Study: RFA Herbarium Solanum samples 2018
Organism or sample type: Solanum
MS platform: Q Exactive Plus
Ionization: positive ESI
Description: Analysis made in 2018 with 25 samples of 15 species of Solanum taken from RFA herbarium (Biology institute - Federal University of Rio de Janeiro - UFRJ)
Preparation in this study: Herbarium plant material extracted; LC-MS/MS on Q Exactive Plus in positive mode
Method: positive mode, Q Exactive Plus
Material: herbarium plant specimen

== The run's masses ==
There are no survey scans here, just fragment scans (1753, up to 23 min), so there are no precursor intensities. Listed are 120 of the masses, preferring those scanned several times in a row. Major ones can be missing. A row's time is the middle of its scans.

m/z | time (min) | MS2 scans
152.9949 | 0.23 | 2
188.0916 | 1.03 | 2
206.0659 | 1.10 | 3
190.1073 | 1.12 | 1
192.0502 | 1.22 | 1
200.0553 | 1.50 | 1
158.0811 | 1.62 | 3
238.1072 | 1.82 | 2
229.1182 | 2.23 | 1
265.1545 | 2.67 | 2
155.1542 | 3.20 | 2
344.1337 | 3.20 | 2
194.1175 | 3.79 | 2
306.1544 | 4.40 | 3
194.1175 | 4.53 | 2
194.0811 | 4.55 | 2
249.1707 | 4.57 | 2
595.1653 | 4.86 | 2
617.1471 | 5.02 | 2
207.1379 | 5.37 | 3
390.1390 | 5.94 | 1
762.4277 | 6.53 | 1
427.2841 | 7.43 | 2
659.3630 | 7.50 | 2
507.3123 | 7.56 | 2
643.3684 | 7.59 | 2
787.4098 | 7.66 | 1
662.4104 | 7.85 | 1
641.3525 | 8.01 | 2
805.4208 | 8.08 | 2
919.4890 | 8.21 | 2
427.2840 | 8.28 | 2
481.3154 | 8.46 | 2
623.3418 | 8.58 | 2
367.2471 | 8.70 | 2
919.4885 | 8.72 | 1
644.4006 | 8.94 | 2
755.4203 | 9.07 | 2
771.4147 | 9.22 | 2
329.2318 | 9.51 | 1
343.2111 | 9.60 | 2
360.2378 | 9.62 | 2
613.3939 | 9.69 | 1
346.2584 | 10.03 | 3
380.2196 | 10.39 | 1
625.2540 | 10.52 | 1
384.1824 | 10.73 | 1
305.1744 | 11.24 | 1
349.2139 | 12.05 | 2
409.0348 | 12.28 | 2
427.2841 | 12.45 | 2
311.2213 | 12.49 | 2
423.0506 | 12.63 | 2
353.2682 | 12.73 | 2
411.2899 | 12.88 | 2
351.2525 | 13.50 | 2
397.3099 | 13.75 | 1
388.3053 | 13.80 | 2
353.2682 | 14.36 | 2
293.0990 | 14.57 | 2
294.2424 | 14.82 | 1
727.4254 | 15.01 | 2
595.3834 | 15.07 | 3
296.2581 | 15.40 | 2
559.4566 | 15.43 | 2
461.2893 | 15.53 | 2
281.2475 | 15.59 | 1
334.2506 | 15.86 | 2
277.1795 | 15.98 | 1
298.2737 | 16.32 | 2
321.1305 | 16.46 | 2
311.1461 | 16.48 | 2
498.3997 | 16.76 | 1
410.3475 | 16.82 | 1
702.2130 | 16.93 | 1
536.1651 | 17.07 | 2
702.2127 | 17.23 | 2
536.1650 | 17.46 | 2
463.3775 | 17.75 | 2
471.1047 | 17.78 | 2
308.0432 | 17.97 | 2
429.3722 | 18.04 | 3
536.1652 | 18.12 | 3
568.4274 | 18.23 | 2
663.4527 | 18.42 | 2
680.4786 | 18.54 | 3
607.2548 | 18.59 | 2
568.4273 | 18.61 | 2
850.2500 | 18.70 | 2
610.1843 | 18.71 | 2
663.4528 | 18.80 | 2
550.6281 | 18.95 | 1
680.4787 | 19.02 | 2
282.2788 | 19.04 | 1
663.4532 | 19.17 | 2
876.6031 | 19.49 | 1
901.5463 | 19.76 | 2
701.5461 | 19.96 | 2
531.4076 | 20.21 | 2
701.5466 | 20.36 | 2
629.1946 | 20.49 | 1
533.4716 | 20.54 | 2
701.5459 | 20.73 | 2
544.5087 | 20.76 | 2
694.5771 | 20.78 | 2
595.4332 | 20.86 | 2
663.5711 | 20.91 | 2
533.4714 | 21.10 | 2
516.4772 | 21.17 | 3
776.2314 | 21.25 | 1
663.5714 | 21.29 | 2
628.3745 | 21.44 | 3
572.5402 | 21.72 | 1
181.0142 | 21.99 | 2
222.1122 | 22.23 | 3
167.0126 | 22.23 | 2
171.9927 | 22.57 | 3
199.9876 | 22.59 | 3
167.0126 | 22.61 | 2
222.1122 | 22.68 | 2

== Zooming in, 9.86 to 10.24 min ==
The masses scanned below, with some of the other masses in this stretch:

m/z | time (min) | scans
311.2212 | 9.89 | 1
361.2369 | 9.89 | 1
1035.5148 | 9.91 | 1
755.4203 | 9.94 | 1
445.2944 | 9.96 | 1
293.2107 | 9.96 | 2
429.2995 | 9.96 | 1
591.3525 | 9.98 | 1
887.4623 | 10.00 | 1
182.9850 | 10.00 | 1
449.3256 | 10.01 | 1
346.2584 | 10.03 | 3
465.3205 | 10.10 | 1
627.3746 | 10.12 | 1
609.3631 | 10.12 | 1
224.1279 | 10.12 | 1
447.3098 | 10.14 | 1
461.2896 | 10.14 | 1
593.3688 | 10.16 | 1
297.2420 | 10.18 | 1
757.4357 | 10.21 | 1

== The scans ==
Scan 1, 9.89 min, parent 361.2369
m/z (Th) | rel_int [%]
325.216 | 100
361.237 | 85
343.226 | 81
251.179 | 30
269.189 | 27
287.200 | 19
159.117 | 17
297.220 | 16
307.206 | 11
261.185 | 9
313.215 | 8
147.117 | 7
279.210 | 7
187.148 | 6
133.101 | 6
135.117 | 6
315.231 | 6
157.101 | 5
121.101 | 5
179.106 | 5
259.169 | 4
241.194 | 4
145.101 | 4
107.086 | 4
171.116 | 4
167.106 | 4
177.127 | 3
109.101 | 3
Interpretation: Ion formula C22H33O4+; adduct and structure open. Confidence 1.00.
Chance of each structure for C22H32O4 [M+H]+: CC(C(=O)O)C1CCC2C3CCC4CC5CCC4(C)C3(O5)C(=O)CC12C (0.12) | CC1C(=O)OC2CC3C4CC(=O)C5CC(O)CCC5(C)C4CCC3(C)C21 (in silico) (0.06) | CC1C(=O)OC2C(O)C3C4CCC5CC6OC6CC5(C)C4CCC3(C)C12 (0.04) | other (0.78)
Assigned peaks: 121.101 C9H13+ | 133.101 C10H13+ | 135.117 C10H15+ | 145.101 C11H13+ | 147.117 C11H15+ | 157.101 C12H13+ | 159.117 C12H15+ | 179.106 C11H15O2+ | 187.148 C14H19+ | 241.194 C18H25+ | 251.179 C19H23+ | 259.169 C17H23O2+ | 261.185 C17H25O2+ | 269.189 C19H25O+ | 279.210 C21H27+ | 287.200 C19H27O2+ | 297.220 C21H29O+ | 307.206 C22H27O+ | 313.215 C21H29O2+ | 325.216 C22H29O2+ | 343.226 C22H31O3+ | 361.237 C22H33O4+ precursor

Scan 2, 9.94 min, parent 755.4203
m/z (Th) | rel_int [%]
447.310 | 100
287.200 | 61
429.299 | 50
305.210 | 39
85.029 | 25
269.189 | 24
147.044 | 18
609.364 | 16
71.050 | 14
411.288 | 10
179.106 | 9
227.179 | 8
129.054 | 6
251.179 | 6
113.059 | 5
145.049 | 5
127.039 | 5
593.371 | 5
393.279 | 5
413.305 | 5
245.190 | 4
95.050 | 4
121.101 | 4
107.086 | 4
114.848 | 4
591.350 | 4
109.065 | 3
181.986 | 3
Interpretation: C39H63O14+; most likely C39H62O14 as [M+H]+. No structure assigned. Confidence 0.83.
Assigned peaks: 71.050 C4H7O+ | 85.029 C4H5O2+ | 95.050 C6H7O+ | 113.059 C6H9O2+ | 121.101 C9H13+ | 127.039 C6H7O3+ | 129.054 C6H9O3+ | 145.049 C6H9O4+ | 147.044 C9H7O2+ | 179.106 C11H15O2+ | 227.179 C17H23+ | 245.190 C17H25O+ | 251.179 C19H23+ | 269.189 C19H25O+ | 287.200 C19H27O2+ | 305.210 C19H29O3+ | 393.279 C27H37O2+ | 411.288 C27H39O3+ | 413.305 C27H41O3+ | 429.299 C27H41O4+ | 447.310 C27H43O5+ | 609.364 C33H53O10+

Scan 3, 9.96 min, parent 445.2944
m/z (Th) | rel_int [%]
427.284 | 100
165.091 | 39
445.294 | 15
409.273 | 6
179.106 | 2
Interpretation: Ion formula C27H41O5+; adduct and structure open. Possibly formed in the source. Confidence 1.00.
Assigned peaks: 165.091 C10H13O2+ | 409.273 C27H37O3+ | 427.284 C27H39O4+ | 445.294 C27H41O5+ precursor

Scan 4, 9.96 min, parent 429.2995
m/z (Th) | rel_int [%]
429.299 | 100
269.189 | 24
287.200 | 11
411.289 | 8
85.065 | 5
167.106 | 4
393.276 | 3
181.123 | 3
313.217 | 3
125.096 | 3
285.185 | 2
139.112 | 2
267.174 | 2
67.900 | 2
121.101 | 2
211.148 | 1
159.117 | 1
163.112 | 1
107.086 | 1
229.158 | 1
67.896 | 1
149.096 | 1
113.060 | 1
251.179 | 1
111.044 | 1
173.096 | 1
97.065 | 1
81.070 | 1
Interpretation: Ion formula C27H41O4+; adduct and structure open. Confidence 1.00.
Assigned peaks: 85.065 C5H9O+ | 107.086 C8H11+ | 113.060 C6H9O2+ | 121.101 C9H13+ | 125.096 C8H13O+ | 139.112 C9H15O+ | 149.096 C10H13O+ | 159.117 C12H15+ | 163.112 C11H15O+ | 167.106 C10H15O2+ | 181.123 C11H17O2+ | 211.148 C16H19+ | 229.158 C16H21O+ | 267.174 C19H23O+ | 269.189 C19H25O+ | 285.185 C19H25O2+ | 287.200 C19H27O2+ | 411.289 C27H39O3+ | 429.299 C27H41O4+ precursor

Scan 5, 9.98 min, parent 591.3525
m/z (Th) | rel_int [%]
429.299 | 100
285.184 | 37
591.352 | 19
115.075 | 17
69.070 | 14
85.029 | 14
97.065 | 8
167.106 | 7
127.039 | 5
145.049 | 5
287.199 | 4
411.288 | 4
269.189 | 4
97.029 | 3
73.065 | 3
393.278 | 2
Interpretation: C33H51O9+; most likely C33H50O9 as [M+H]+. No structure assigned. Confidence 0.84.
Assigned peaks: 69.070 C5H9+ | 85.029 C4H5O2+ | 97.065 C6H9O+ | 115.075 C6H11O2+ | 127.039 C6H7O3+ | 145.049 C6H9O4+ | 167.106 C10H15O2+ | 285.184 C19H25O2+ | 411.288 C27H39O3+ | 429.299 C27H41O4+ | 591.352 C33H51O9+ precursor

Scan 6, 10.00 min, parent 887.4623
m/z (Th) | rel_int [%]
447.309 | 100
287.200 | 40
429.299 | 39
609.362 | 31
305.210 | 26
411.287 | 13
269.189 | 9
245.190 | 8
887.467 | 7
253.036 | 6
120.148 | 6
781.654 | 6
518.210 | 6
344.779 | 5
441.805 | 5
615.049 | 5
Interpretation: Ion formula C44H71O18+; adduct and structure open. Confidence 0.99.
Assigned peaks: 245.190 C17H25O+ | 269.189 C19H25O+ | 287.200 C19H27O2+ | 429.299 C27H41O4+ | 447.309 C27H43O5+ | 609.362 C33H53O10+ | 887.467 C44H71O18+ precursor

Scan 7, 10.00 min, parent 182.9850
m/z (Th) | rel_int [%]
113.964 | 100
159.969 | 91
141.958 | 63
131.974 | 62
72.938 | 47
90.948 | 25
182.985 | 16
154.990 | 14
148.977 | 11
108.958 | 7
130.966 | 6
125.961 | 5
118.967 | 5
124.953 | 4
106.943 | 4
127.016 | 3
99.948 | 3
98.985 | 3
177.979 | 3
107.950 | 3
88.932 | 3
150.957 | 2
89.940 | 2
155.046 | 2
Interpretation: Reads as inorganic or metal-containing ion. Confidence 0.80.

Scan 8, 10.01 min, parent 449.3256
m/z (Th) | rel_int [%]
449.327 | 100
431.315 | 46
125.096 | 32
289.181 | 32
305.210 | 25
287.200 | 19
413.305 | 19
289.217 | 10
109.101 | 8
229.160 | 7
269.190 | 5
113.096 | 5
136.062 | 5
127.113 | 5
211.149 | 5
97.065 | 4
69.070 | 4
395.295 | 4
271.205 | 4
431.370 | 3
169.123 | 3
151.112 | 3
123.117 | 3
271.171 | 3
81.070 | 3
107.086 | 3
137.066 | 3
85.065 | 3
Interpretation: Ion formula C27H45O5+; adduct and structure open. Confidence 0.98.
Assigned peaks: 69.070 C5H9+ | 81.070 C6H9+ | 85.065 C5H9O+ | 97.065 C6H9O+ | 107.086 C8H11+ | 109.101 C8H13+ | 113.096 C7H13O+ | 123.117 C9H15+ | 125.096 C8H13O+ | 127.113 C8H15O+ | 151.112 C10H15O+ | 169.123 C10H17O2+ | 211.149 C16H19+ | 271.205 C19H27O+ | 287.200 C19H27O2+ | 289.181 C18H25O3+ | 289.217 C19H29O2+ | 305.210 C19H29O3+ | 395.295 C27H39O2+ | 413.305 C27H41O3+ | 431.315 C27H43O4+ | 449.327 C27H45O5+ precursor

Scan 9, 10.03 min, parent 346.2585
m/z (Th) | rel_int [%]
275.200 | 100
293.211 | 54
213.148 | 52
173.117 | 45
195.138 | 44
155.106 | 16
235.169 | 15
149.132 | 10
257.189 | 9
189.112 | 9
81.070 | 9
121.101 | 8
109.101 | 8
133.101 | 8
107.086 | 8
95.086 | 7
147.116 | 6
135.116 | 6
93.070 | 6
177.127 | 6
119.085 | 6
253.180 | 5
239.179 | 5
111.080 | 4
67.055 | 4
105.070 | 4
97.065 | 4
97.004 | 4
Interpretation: C18H36NO5+; most likely C18H32O5 as [M+NH4]+. No structure assigned. Confidence 0.95.
Assigned peaks: 67.055 C5H7+ | 81.070 C6H9+ | 93.070 C7H9+ | 95.086 C7H11+ | 105.070 C8H9+ | 107.086 C8H11+ | 109.101 C8H13+ | 111.080 C7H11O+ | 119.085 C9H11+ | 121.101 C9H13+ | 133.101 C10H13+ | 135.116 C10H15+ | 147.116 C11H15+ | 149.132 C11H17+ | 155.106 C9H15O2+ | 173.117 C9H17O3+ | 177.127 C12H17O+ | 189.112 C9H17O4+ | 213.148 C12H21O3+ | 235.169 C15H23O2+ | 253.180 C15H25O3+ | 257.189 C18H25O+ | 275.200 C18H27O2+ | 293.211 C18H29O3+

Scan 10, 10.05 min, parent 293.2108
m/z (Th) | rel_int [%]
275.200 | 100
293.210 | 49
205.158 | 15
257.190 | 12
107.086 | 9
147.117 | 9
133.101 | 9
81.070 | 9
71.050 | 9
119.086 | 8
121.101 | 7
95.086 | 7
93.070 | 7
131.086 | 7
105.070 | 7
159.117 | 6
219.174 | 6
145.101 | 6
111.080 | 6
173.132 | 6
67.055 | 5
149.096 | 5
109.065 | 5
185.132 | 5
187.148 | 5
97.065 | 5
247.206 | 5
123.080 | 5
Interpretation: Ion formula C18H29O3+; adduct and structure open. Confidence 1.00.
Assigned peaks: 67.055 C5H7+ | 71.050 C4H7O+ | 81.070 C6H9+ | 93.070 C7H9+ | 95.086 C7H11+ | 97.065 C6H9O+ | 105.070 C8H9+ | 107.086 C8H11+ | 109.065 C7H9O+ | 111.080 C7H11O+ | 119.086 C9H11+ | 121.101 C9H13+ | 123.080 C8H11O+ | 131.086 C10H11+ | 133.101 C10H13+ | 145.101 C11H13+ | 147.117 C11H15+ | 149.096 C10H13O+ | 159.117 C12H15+ | 173.132 C13H17+ | 187.148 C14H19+ | 205.158 C14H21O+ | 219.174 C15H23O+ | 247.206 C17H27O+ | 257.190 C18H25O+ | 275.200 C18H27O2+ | 293.210 C18H29O3+ precursor

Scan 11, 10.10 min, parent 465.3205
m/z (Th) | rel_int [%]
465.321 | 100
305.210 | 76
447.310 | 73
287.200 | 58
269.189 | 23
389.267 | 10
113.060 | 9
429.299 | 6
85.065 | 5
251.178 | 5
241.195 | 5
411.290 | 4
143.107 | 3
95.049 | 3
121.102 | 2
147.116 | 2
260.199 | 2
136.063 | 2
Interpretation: Ion formula C27H45O6+; adduct and structure open. Confidence 1.00. Likely class: Steroids and steroid derivatives.
Assigned peaks: 85.065 C5H9O+ | 113.060 C6H9O2+ | 241.195 C18H25+ | 287.200 C19H27O2+ | 305.210 C19H29O3+ | 389.267 C24H37O4+ | 411.290 C27H39O3+ | 429.299 C27H41O4+ | 447.310 C27H43O5+ | 465.321 C27H45O6+ precursor

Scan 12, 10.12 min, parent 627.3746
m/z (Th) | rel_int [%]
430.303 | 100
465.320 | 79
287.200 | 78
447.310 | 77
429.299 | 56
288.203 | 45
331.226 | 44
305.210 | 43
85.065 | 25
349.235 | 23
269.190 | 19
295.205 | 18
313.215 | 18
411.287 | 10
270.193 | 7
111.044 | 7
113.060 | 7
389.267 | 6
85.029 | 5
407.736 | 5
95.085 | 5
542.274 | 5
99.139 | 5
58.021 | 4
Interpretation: Ion formula probably C33H55O11+. Another ion of the same compound would help confirm this. Confidence 0.54.
Assigned peaks: 85.029 C4H5O2+ | 85.065 C5H9O+ | 95.085 C7H11+ | 111.044 C6H7O2+ | 113.060 C6H9O2+ | 269.190 C19H25O+ | 287.200 C19H27O2+ | 295.205 C21H27O+ | 305.210 C19H29O3+ | 313.215 C21H29O2+ | 331.226 C21H31O3+ | 429.299 C27H41O4+ | 447.310 C27H43O5+ | 465.320 C27H45O6+

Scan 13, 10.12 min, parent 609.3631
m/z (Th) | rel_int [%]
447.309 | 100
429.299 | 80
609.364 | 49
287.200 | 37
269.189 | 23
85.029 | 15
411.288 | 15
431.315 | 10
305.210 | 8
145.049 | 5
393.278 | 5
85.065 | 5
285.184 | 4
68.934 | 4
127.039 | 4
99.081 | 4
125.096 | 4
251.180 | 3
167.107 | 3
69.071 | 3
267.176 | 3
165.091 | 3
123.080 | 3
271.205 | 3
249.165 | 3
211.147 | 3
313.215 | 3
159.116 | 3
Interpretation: C33H53O10+; most likely C33H52O10 as [M+H]+. No structure assigned. Confidence 0.80.
Assigned peaks: 85.029 C4H5O2+ | 85.065 C5H9O+ | 145.049 C6H9O4+ | 269.189 C19H25O+ | 287.200 C19H27O2+ | 305.210 C19H29O3+ | 411.288 C27H39O3+ | 429.299 C27H41O4+ | 431.315 C27H43O4+ | 447.309 C27H43O5+ | 609.364 C33H53O10+ precursor

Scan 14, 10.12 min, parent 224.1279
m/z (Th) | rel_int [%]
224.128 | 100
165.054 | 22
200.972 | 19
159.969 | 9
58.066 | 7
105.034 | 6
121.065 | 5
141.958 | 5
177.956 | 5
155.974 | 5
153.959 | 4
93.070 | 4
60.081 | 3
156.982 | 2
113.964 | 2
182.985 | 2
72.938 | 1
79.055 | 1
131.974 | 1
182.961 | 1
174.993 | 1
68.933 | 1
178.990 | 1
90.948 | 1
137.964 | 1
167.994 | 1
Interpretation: Ion formula probably C12H18NO3+.

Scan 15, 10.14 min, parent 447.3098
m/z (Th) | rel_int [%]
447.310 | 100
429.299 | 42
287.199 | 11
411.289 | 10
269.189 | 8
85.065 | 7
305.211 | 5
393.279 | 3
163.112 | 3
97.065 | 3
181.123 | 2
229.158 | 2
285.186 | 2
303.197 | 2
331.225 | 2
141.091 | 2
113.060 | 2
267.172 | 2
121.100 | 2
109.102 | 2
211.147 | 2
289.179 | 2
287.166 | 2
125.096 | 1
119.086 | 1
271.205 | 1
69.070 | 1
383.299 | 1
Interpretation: Ion formula C27H43O5+; adduct and structure open. Confidence 1.00. Likely class: Steroids and steroid derivatives.
Assigned peaks: 85.065 C5H9O+ | 97.065 C6H9O+ | 141.091 C8H13O2+ | 163.112 C11H15O+ | 181.123 C11H17O2+ | 229.158 C16H21O+ | 305.211 C19H29O3+ | 393.279 C27H37O2+ | 411.289 C27H39O3+ | 429.299 C27H41O4+ | 447.310 C27H43O5+ precursor

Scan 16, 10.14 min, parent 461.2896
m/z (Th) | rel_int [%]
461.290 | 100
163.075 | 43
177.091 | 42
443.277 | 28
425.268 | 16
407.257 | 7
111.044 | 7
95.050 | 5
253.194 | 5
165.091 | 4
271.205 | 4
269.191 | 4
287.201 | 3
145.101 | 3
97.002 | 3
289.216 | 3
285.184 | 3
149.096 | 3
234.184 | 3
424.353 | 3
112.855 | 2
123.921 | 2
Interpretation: Ion formula probably C27H41O6+. Confidence 0.83.
Assigned peaks: 95.050 C6H7O+ | 111.044 C6H7O2+ | 145.101 C11H13+ | 149.096 C10H13O+ | 163.075 C10H11O2+ | 165.091 C10H13O2+ | 177.091 C11H13O2+ | 253.194 C19H25+ | 269.191 C19H25O+ | 271.205 C19H27O+ | 285.184 C19H25O2+ | 287.201 C19H27O2+ | 289.216 C19H29O2+ | 407.257 C27H35O3+ | 425.268 C27H37O4+ | 461.290 C27H41O6+ precursor

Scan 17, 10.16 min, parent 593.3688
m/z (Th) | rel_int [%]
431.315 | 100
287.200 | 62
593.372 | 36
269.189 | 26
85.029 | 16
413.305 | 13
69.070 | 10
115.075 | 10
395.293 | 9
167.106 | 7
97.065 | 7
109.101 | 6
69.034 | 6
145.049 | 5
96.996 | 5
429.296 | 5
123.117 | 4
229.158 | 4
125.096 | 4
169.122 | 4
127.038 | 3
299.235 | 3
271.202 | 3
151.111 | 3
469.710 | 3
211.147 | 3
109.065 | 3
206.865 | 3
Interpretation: C33H53O9+; most likely C33H52O9 as [M+H]+. No structure assigned. Confidence 0.72.
Assigned peaks: 69.034 C4H5O+ | 69.070 C5H9+ | 85.029 C4H5O2+ | 97.065 C6H9O+ | 109.101 C8H13+ | 115.075 C6H11O2+ | 145.049 C6H9O4+ | 167.106 C10H15O2+ | 269.189 C19H25O+ | 287.200 C19H27O2+ | 395.293 C27H39O2+ | 413.305 C27H41O3+ | 431.315 C27H43O4+ | 593.372 C33H53O9+ precursor

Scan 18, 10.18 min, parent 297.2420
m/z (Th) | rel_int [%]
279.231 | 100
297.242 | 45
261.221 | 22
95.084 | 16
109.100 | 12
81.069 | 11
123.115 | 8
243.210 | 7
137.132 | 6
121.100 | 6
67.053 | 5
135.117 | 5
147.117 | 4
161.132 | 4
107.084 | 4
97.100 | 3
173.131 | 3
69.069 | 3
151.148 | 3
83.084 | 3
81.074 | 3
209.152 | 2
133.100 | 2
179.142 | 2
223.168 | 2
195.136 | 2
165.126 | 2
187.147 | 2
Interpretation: Ion formula C18H33O3+; adduct and structure open. This scan alone may not settle the call. Confidence 0.98.
Assigned peaks: 67.053 C5H7+ | 135.117 C10H15+ | 137.132 C10H17+ | 243.210 C18H27+ | 261.221 C18H29O+ | 279.231 C18H31O2+ | 297.242 C18H33O3+ precursor

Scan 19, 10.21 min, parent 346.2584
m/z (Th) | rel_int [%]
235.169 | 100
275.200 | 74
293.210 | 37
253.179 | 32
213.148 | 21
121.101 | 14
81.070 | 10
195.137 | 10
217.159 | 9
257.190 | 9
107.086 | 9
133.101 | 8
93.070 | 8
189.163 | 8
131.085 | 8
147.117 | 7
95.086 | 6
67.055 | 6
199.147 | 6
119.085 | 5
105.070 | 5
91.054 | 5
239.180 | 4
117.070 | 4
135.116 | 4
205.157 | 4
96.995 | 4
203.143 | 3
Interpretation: A weak lead: FA 18:2;O3, C18H32O5, [M+NH4]+. Confidence 0.51.
Assigned peaks: 67.055 C5H7+ | 81.070 C6H9+ | 91.054 C7H7+ | 93.070 C7H9+ | 95.086 C7H11+ | 105.070 C8H9+ | 107.086 C8H11+ | 117.070 C9H9+ | 119.085 C9H11+ | 121.101 C9H13+ | 131.085 C10H11+ | 133.101 C10H13+ | 147.117 C11H15+ | 189.163 C14H21+ | 199.147 C15H19+ | 213.148 C12H21O3+ | 217.159 C15H21O+ | 235.169 C15H23O2+ | 253.179 C15H25O3+ | 257.190 C18H25O+ | 275.200 C18H27O2+ | 293.210 C18H29O3+

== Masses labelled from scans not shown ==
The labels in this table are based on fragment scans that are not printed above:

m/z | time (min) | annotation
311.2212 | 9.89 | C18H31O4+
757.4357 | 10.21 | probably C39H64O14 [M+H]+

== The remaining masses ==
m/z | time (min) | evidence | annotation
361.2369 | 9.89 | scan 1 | C22H33O4+
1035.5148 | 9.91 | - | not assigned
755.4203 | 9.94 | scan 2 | probably C39H62O14 [M+H]+
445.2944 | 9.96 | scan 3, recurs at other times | C27H41O5+ (perhaps background, or a peak's tail)
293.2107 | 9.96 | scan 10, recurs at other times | C18H29O3+ (perhaps background, or a peak's tail)
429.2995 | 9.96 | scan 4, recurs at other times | C27H41O4+ (perhaps background, or a peak's tail)
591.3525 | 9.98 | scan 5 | probably C33H50O9 [M+H]+
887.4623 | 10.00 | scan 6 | C44H71O18+
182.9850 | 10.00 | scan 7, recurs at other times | probably an inorganic or metal-containing ion (perhaps background, or a peak's tail)
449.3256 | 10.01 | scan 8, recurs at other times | C27H45O5+ (perhaps background, or a peak's tail)
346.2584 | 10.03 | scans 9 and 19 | tentatively FA 18:2;O3, C18H32O5 [M+NH4]+
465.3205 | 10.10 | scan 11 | C27H45O6+
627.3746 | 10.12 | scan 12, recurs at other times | tentatively C33H55O11+ (perhaps background, or a peak's tail)
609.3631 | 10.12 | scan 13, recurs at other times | probably C33H52O10 [M+H]+ (perhaps background, or a peak's tail)
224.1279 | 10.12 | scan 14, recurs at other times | tentatively C12H18NO3+ (perhaps background, or a peak's tail)
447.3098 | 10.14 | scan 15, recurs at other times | C27H43O5+ (perhaps background, or a peak's tail)
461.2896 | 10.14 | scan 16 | tentatively C27H41O6+
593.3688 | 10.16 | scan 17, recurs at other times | probably C33H52O9 [M+H]+ (perhaps background, or a peak's tail)
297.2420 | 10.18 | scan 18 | probably C18H33O3+